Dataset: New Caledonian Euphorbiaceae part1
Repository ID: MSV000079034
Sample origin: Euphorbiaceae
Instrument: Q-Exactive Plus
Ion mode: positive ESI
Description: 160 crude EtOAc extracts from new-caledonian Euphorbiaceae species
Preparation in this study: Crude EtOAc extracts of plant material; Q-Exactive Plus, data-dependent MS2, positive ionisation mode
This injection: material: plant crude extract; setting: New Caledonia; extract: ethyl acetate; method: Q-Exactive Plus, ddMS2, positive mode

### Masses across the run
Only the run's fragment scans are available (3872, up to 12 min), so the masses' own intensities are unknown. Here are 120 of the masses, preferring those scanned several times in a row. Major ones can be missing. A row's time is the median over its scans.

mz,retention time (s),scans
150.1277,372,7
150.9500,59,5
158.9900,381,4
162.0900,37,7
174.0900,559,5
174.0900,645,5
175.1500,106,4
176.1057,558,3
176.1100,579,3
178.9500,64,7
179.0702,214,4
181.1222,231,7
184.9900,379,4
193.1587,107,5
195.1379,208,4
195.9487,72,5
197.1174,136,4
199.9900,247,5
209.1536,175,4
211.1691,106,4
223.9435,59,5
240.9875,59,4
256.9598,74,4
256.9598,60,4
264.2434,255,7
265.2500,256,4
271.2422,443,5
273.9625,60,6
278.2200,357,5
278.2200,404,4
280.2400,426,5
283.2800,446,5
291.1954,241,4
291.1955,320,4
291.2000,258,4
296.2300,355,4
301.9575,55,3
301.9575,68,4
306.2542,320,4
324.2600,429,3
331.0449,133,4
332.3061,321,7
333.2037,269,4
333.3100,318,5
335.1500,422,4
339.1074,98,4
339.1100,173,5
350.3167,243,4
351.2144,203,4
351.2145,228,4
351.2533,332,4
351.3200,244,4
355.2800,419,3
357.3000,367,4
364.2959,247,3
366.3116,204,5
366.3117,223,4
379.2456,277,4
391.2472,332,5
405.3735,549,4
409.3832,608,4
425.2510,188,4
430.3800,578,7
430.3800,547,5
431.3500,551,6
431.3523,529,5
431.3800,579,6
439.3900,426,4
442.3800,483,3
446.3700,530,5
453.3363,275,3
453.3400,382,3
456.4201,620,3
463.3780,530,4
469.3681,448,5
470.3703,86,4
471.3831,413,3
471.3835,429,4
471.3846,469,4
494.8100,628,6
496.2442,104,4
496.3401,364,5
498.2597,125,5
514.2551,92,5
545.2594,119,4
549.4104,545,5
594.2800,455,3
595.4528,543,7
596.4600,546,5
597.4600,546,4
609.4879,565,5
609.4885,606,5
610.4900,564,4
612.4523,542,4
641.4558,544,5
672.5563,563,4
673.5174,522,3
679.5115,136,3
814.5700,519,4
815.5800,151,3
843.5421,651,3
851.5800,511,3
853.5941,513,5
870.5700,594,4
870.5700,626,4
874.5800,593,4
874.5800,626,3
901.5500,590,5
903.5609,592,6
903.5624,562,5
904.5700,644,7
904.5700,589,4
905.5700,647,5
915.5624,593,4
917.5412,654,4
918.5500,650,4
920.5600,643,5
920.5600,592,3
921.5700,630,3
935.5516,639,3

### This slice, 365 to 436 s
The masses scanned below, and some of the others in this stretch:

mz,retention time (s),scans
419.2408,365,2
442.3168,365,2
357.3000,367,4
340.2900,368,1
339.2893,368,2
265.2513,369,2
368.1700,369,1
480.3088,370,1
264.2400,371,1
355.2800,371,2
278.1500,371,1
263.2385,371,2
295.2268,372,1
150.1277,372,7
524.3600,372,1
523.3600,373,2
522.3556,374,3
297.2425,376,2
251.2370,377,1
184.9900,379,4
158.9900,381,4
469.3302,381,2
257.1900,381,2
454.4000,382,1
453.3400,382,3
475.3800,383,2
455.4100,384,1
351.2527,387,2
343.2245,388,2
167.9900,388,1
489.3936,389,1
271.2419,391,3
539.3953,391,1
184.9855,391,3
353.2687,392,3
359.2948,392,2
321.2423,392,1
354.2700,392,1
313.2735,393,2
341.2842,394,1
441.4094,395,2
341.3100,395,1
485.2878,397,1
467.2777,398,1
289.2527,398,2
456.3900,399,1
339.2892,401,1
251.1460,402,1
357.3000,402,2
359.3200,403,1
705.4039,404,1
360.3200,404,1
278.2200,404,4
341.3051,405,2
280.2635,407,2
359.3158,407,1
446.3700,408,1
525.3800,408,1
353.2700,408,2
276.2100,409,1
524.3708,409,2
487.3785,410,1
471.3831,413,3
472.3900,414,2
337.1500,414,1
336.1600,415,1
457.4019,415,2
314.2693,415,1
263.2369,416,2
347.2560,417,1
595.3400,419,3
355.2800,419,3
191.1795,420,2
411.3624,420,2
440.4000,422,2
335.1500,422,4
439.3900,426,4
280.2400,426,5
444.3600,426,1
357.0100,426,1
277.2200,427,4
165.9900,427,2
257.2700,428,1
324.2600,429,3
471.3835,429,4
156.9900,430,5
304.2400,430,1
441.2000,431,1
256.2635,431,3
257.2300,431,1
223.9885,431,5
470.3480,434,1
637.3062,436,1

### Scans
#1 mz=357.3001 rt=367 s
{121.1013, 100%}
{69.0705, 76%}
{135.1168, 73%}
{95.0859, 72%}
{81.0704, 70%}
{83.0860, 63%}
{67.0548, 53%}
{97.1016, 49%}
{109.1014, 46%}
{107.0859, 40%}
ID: MG 18:1, C21H40O4, [M+H]+ (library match). Double-bond position and branching are not determined.
Peaks: 67.0548 = C5H7+ | 69.0705 = C5H9+ | 81.0704 = C6H9+ | 83.0860 = C6H11+ | 95.0859 = C7H11+ | 97.1016 = C7H13+ | 107.0859 = C8H11+ | 109.1014 = C8H13+

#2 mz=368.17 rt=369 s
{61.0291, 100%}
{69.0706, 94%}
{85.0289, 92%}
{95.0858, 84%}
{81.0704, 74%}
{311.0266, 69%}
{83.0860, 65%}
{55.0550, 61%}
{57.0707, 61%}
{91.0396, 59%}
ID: Fragments with one fitting formula: 95.0858 C7H11+, 91.0396 C3H7O3+, 85.0289 C4H5O2+, 83.0860 C6H11+, 81.0704 C6H9+.

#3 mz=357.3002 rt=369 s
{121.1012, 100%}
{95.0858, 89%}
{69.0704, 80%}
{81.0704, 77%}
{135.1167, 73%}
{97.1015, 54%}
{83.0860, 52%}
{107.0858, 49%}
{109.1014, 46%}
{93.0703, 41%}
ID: [M+H]+ of MG 18:1, C21H40O4; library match, given at the level the spectrum supports. The chain is known only by its carbons and double bonds.
Peaks: 69.0704 = C5H9+ | 81.0704 = C6H9+ | 83.0860 = C6H11+ | 93.0703 = C7H9+ | 95.0858 = C7H11+ | 97.1015 = C7H13+ | 107.0858 = C8H11+ | 109.1014 = C8H13+

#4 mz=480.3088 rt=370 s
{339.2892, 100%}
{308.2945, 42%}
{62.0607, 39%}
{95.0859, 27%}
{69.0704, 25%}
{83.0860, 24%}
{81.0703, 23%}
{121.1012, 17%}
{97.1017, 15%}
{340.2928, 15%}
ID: [M+H]+ of LPE 18:1, C23H46NO7P (rule-based lipid annotation).
Peaks: 62.0607 = C2H8NO+ | 69.0704 = C5H9+ | 81.0703 = C6H9+ | 83.0860 = C6H11+ | 95.0859 = C7H11+ | 97.1017 = C7H13+ | 308.2945 = C20H38NO+ | 339.2892 = C21H39O3+

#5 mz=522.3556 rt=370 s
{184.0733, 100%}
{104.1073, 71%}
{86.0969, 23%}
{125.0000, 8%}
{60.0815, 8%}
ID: [M+H]+ of LPC 18:1, C26H52NO7P (rule-based lipid annotation).
Peaks: 60.0815 = C3H10N+ | 86.0969 = C5H12N+ | 104.1073 = C5H14NO+ | 125.0000 = C2H6O4P+ | 184.0733 = C5H15NO4P+

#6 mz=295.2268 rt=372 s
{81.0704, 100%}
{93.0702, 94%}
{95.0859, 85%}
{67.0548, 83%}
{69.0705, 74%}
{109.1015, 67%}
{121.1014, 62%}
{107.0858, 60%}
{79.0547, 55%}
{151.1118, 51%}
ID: [M+H]+ of FA 18:3;O, C18H30O3; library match, given at the level the spectrum supports.
Peaks: 67.0548 = C5H7+ | 69.0705 = C5H9+ | 79.0547 = C6H7+ | 81.0704 = C6H9+ | 93.0702 = C7H9+ | 95.0859 = C7H11+ | 107.0858 = C8H11+ | 109.1015 = C8H13+ | 151.1118 = C10H15O+

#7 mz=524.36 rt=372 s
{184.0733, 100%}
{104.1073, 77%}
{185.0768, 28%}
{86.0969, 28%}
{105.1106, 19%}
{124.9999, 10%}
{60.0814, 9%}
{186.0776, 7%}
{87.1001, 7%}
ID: Tentative composition C26H53NO7P+. The selected precursor is its M+2 isotope peak.

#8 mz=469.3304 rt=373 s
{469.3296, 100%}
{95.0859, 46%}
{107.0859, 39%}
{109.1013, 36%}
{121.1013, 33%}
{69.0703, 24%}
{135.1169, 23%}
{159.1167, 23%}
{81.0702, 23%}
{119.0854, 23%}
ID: Level 3: C30H44O4 | [M+H]+ | CC1(C(=O)O)CCC2(C)CCC3(C)C(=C2C1)CC(=O)C1C2(C)CCC(=O)C(C)(C)C2CCC13C or isomer.
Peaks: 69.0703 = C5H9+ | 81.0702 = C6H9+ | 95.0859 = C7H11+ | 107.0859 = C8H11+ | 109.1013 = C8H13+ | 119.0854 = C9H11+ | 159.1167 = C12H15+ | 469.3296 = C30H45O4+ (precursor)

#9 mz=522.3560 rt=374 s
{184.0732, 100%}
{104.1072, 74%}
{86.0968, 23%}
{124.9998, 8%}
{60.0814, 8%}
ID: Fragments are those of a lysophosphatidylcholine. Mass fits LPC 18:1, C26H52NO7P, as [M+H]+. The chain is known only by its carbons and double bonds.
Peaks: 60.0814 = C3H10N+ | 86.0968 = C5H12N+ | 104.1072 = C5H14NO+ | 124.9998 = C2H6O4P+ | 184.0732 = C5H15NO4P+

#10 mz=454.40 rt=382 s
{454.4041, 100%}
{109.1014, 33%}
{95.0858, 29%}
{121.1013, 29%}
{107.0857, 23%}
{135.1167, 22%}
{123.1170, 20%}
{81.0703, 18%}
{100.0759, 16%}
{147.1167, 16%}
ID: Fragments with one fitting formula: 147.1167 C11H15+, 123.1170 C9H15+, 109.1014 C8H13+, 107.0857 C8H11+, 100.0759 C5H10NO+, 95.0858 C7H11+, 81.0703 C6H9+.

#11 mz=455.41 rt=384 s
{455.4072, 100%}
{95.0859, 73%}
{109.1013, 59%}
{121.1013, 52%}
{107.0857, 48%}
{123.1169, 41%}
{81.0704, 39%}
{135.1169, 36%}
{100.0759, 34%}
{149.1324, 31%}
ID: Fragments with one fitting formula: 149.1324 C11H17+, 123.1169 C9H15+, 109.1013 C8H13+, 107.0857 C8H11+, 100.0759 C5H10NO+, 95.0859 C7H11+, 81.0704 C6H9+.

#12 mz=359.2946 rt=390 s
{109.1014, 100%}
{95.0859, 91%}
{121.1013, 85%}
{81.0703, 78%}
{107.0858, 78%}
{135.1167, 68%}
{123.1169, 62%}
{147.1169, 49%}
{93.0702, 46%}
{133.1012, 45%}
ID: Putatively Lithocholic acid (C24H40O3, [M+H-H2O]+): CC(CCC(=O)O)C1CCC2C3CCC4CC(O)CCC4(C)C3CCC12C Isomers are not excluded.
Peaks: 81.0703 = C6H9+ | 93.0702 = C7H9+ | 95.0859 = C7H11+ | 107.0858 = C8H11+ | 109.1014 = C8H13+ | 123.1169 = C9H15+ | 147.1169 = C11H15+

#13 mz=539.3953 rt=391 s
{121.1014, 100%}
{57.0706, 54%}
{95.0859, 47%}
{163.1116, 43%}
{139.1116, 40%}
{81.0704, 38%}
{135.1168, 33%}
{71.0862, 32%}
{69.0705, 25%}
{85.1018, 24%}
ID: Fragments with one fitting formula: 163.1116 C11H15O+, 139.1116 C9H15O+, 95.0859 C7H11+, 85.1018 C6H13+, 81.0704 C6H9+, 71.0862 C5H11+, 69.0705 C5H9+.

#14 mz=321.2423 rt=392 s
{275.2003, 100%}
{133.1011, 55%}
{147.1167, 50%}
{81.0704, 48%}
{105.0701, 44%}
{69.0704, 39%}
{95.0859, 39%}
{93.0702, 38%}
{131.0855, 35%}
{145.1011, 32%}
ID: Level 4: C20H32O3 | [M+H]+.
Peaks: 69.0704 = C5H9+ | 81.0704 = C6H9+ | 93.0702 = C7H9+ | 95.0859 = C7H11+ | 105.0701 = C8H9+ | 131.0855 = C10H11+ | 145.1011 = C11H13+ | 147.1167 = C11H15+ | 275.2003 = C18H27O2+ (C2H6O lost)

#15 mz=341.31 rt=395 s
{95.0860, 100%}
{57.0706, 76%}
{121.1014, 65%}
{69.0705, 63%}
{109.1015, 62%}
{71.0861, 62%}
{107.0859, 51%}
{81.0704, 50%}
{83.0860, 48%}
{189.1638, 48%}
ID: Fragments with one fitting formula: 109.1015 C8H13+, 107.0859 C8H11+, 95.0860 C7H11+, 83.0860 C6H11+, 81.0704 C6H9+, 71.0861 C5H11+, 69.0705 C5H9+.

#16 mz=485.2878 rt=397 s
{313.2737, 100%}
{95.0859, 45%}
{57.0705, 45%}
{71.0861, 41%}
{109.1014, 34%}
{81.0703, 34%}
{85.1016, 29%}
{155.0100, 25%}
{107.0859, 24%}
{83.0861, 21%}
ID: Fragments with one fitting formula: 109.1014 C8H13+, 107.0859 C8H11+, 95.0859 C7H11+, 85.1016 C6H13+, 83.0861 C6H11+, 81.0703 C6H9+, 71.0861 C5H11+, 57.0705 C4H9+.

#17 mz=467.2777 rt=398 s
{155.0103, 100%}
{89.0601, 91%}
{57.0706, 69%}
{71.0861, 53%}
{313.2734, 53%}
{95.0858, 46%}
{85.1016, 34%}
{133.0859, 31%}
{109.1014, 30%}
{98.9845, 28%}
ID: Fragments with one fitting formula: 109.1014 C8H13+, 95.0858 C7H11+, 89.0601 C4H9O2+, 85.1016 C6H13+, 71.0861 C5H11+, 57.0706 C4H9+. Commonly read as 89.0601 (polyethylene glycol unit), though other structures fit.

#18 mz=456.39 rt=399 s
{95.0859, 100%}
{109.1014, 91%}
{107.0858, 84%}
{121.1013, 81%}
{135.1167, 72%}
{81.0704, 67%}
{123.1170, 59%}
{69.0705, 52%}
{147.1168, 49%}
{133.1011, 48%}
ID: Tentative composition C31H51O2+. The selected precursor is its M+1 isotope peak.

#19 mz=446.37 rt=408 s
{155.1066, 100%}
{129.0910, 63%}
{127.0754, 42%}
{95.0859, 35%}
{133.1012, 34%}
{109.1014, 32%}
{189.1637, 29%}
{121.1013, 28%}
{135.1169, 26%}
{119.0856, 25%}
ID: Tentative composition C29H49O3+. The selected precursor is its M+1 isotope peak.

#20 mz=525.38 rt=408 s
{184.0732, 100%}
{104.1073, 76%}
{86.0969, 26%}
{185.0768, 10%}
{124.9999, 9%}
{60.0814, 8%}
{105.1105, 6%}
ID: Fragments with one fitting formula: 104.1073 C5H14NO+, 86.0969 C5H12N+, 60.0814 C3H10N+. Commonly read as 104.1073 (choline), though other structures fit.

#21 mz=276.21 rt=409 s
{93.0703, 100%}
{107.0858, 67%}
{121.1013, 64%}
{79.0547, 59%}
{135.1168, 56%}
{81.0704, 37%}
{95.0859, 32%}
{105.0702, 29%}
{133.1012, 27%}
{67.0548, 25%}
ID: Fragments with one fitting formula: 67.0548 C5H7+.

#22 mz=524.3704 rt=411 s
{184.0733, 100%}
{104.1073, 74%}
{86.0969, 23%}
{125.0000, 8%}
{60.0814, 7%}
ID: Fragments are those of a lysophosphatidylcholine. Mass fits LPC 18:0, C26H54NO7P, as [M+H]+.
Peaks: 60.0814 = C3H10N+ | 86.0969 = C5H12N+ | 104.1073 = C5H14NO+ | 125.0000 = C2H6O4P+ | 184.0733 = C5H15NO4P+

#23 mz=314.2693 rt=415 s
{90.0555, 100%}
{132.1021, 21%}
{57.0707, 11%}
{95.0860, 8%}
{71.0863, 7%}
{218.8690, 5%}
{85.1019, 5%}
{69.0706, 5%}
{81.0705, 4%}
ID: [M+H]+ of C18H35NO3; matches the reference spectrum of CCCCCCCCCCCCCCC(=O)NC(C)C(=O)O. Branching and double-bond position are not determined by this spectrum.
Peaks: 57.0707 = C4H9+ | 69.0706 = C5H9+ | 71.0863 = C5H11+ | 81.0705 = C6H9+ | 85.1019 = C6H13+ | 90.0555 = C3H8NO2+ | 95.0860 = C7H11+

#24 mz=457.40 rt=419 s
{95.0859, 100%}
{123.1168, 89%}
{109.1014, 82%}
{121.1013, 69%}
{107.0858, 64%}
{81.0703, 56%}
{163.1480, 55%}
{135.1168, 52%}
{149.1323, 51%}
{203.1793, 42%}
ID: Fragments with one fitting formula: 163.1480 C12H19+, 149.1323 C11H17+, 123.1168 C9H15+, 109.1014 C8H13+, 107.0858 C8H11+, 95.0859 C7H11+, 81.0703 C6H9+.

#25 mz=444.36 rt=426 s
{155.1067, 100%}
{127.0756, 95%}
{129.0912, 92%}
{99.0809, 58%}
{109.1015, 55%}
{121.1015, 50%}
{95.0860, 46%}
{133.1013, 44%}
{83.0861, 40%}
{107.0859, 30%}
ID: Fragments with one fitting formula: 155.1067 C9H15O2+, 129.0912 C7H13O2+, 127.0756 C7H11O2+, 109.1015 C8H13+, 107.0859 C8H11+, 99.0809 C6H11O+, 95.0860 C7H11+, 83.0861 C6H11+.

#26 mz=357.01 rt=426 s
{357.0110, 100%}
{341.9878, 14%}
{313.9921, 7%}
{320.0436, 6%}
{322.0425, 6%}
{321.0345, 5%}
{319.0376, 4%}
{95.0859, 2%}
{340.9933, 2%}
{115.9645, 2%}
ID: Tentative composition C16H13Cl2O5+. The selected precursor is its M+2 isotope peak.

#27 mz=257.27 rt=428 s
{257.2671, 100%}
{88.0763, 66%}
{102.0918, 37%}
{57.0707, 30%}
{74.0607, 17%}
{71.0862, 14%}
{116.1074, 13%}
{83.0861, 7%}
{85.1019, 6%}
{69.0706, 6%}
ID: Unassigned.

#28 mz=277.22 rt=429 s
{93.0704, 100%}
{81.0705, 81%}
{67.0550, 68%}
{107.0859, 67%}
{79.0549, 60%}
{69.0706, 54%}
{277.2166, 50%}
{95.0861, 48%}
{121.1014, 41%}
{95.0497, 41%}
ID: Unassigned.

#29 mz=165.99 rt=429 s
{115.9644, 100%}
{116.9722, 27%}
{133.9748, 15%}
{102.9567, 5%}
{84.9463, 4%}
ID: Likely inorganic or metal-containing ion.

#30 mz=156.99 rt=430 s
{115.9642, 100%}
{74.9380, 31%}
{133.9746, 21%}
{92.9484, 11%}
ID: Likely inorganic or metal-containing ion.

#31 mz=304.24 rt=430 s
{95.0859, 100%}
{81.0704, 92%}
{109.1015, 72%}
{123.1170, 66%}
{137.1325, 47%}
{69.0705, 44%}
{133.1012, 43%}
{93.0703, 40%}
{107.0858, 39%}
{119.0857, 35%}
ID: Fragments with one fitting formula: 137.1325 C10H17+, 123.1170 C9H15+, 119.0857 C9H11+, 109.1015 C8H13+, 107.0858 C8H11+, 95.0859 C7H11+, 93.0703 C7H9+, 81.0704 C6H9+, 69.0705 C5H9+.

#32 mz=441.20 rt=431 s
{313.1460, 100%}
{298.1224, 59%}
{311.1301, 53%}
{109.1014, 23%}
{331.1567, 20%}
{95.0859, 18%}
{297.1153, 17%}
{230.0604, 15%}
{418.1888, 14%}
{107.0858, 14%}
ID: Fragments with one fitting formula: 109.1014 C8H13+, 107.0858 C8H11+, 95.0859 C7H11+.

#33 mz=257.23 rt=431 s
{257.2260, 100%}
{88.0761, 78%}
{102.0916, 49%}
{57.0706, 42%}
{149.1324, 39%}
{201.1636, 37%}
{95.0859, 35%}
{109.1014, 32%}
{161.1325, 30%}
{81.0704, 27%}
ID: Fragments with one fitting formula: 57.0706 C4H9+.

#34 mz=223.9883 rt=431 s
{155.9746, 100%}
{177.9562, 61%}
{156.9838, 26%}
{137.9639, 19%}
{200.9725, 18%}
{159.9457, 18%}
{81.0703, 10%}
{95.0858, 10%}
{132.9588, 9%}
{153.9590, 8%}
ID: Likely inorganic or metal-containing ion.

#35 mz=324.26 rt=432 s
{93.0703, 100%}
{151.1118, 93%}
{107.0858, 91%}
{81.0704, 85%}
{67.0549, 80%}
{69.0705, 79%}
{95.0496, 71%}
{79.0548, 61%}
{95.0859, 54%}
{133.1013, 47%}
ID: Fragments with one fitting formula: 107.0858 C8H11+, 95.0859 C7H11+, 95.0496 C6H7O+, 93.0703 C7H9+, 81.0704 C6H9+, 79.0548 C6H7+, 69.0705 C5H9+, 67.0549 C5H7+.

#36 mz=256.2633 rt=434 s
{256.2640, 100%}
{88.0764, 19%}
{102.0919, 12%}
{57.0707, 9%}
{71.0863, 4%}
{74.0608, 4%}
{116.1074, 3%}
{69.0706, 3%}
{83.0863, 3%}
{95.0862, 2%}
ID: Fragments with one fitting formula: 116.1074 C6H14NO+, 102.0919 C5H12NO+, 88.0764 C4H10NO+, 83.0863 C6H11+.

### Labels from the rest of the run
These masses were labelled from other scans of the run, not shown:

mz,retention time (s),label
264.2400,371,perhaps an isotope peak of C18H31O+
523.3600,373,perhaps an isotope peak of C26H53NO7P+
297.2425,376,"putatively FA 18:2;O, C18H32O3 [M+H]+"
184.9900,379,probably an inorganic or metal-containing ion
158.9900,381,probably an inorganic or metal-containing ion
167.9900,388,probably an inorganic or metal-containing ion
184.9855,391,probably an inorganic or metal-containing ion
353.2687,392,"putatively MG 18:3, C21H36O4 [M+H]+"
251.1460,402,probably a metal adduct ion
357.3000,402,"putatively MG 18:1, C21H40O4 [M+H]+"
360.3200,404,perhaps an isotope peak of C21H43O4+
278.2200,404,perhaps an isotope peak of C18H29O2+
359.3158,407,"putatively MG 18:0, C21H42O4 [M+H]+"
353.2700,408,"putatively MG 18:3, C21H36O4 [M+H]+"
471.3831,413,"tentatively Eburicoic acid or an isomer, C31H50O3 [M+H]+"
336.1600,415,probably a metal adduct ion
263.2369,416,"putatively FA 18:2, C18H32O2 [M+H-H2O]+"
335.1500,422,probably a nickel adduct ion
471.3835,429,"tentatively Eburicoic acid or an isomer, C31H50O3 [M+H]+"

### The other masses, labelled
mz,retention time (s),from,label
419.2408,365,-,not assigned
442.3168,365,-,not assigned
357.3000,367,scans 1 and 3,"putatively MG 18:1, C21H40O4 [M+H]+"
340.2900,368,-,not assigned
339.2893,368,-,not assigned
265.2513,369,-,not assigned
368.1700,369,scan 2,not assigned
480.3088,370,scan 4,"LPE 18:1, C23H46NO7P [M+H]+"
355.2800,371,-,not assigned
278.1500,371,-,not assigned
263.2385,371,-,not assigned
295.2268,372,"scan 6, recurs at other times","putatively FA 18:3;O, C18H30O3 [M+H]+ (perhaps background, or a peak's tail)"
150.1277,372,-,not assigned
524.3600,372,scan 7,perhaps an isotope peak of C26H53NO7P+
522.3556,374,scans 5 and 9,"LPC 18:1, C26H52NO7P [M+H]+"
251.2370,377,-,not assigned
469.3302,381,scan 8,"tentatively CC1(C(=O)O)CCC2(C)CCC3(C)C(=C2C1)CC(=O)C1C2(C)CCC(=O)C(C)(C)C2CCC13C or an isomer, C30H44O4 [M+H]+"
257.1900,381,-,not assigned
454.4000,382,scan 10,not assigned
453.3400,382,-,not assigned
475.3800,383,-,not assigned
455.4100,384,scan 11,not assigned
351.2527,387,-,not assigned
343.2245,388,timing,probably [M+Na]+ of the molecule that gives 321.2423 (C20H32O3)
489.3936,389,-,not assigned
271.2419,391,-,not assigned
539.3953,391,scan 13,not assigned
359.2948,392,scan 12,"putatively Lithocholic acid, C24H40O3 [M+H-H2O]+"
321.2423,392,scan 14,probably C20H32O3 [M+H]+
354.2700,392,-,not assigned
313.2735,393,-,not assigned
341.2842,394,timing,probably [M+H-2H2O]+ of the molecule that gives 359.2948 (putatively Lithocholic acid)
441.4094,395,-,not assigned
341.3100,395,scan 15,not assigned
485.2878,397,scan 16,not assigned
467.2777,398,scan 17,not assigned
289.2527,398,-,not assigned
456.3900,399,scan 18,perhaps an isotope peak of C31H51O2+
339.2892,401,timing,probably [M+H-H2O]+ of the molecule that gives 357.3000 (putatively MG 18:1)
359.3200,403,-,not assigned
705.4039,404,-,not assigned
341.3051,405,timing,probably [M+H-H2O]+ of the molecule that gives 359.3158 (putatively MG 18:0)
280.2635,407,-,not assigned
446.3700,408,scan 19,perhaps an isotope peak of C29H49O3+
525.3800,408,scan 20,not assigned
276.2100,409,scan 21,not assigned
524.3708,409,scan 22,"LPC 18:0, C26H54NO7P [M+H]+"
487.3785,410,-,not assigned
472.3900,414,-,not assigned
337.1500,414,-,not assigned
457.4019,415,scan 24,not assigned
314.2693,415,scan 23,"putatively CCCCCCCCCCCCCCC(=O)NC(C)C(=O)O or an isomer, C18H35NO3 [M+H]+"
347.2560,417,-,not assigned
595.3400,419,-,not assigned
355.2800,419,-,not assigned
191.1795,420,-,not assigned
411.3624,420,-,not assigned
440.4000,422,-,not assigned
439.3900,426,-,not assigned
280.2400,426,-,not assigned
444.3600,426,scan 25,not assigned
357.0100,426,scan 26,perhaps an isotope peak of C16H13Cl2O5+
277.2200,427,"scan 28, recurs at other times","not assigned (perhaps background, or a peak's tail)"
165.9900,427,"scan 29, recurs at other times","probably an inorganic or metal-containing ion (perhaps background, or a peak's tail)"
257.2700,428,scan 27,not assigned
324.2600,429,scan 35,not assigned
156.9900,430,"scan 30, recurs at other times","probably an inorganic or metal-containing ion (perhaps background, or a peak's tail)"
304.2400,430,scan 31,not assigned
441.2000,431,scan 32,not assigned
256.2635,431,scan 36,not assigned
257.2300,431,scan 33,not assigned
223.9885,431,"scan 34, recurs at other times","probably an inorganic or metal-containing ion (perhaps background, or a peak's tail)"
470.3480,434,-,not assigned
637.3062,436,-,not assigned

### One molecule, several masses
- At 392 s, 2 masses probably come from one molecule, putatively Lithocholic acid (C24H40O3): 359.2948 [M+H-H2O]+ and 341.2842 [M+H-2H2O]+.
- At 392 s, 2 masses probably come from one molecule, C20H32O3: 321.2423 [M+H]+ and 343.2245 [M+Na]+.
- At 402 s, 2 masses probably come from one molecule, putatively MG 18:1 (C21H40O4): 357.3000 [M+H]+ and 339.2892 [M+H-H2O]+.
- At 407 s, 2 masses probably come from one molecule, putatively MG 18:0 (C21H42O4): 359.3158 [M+H]+ and 341.3051 [M+H-H2O]+.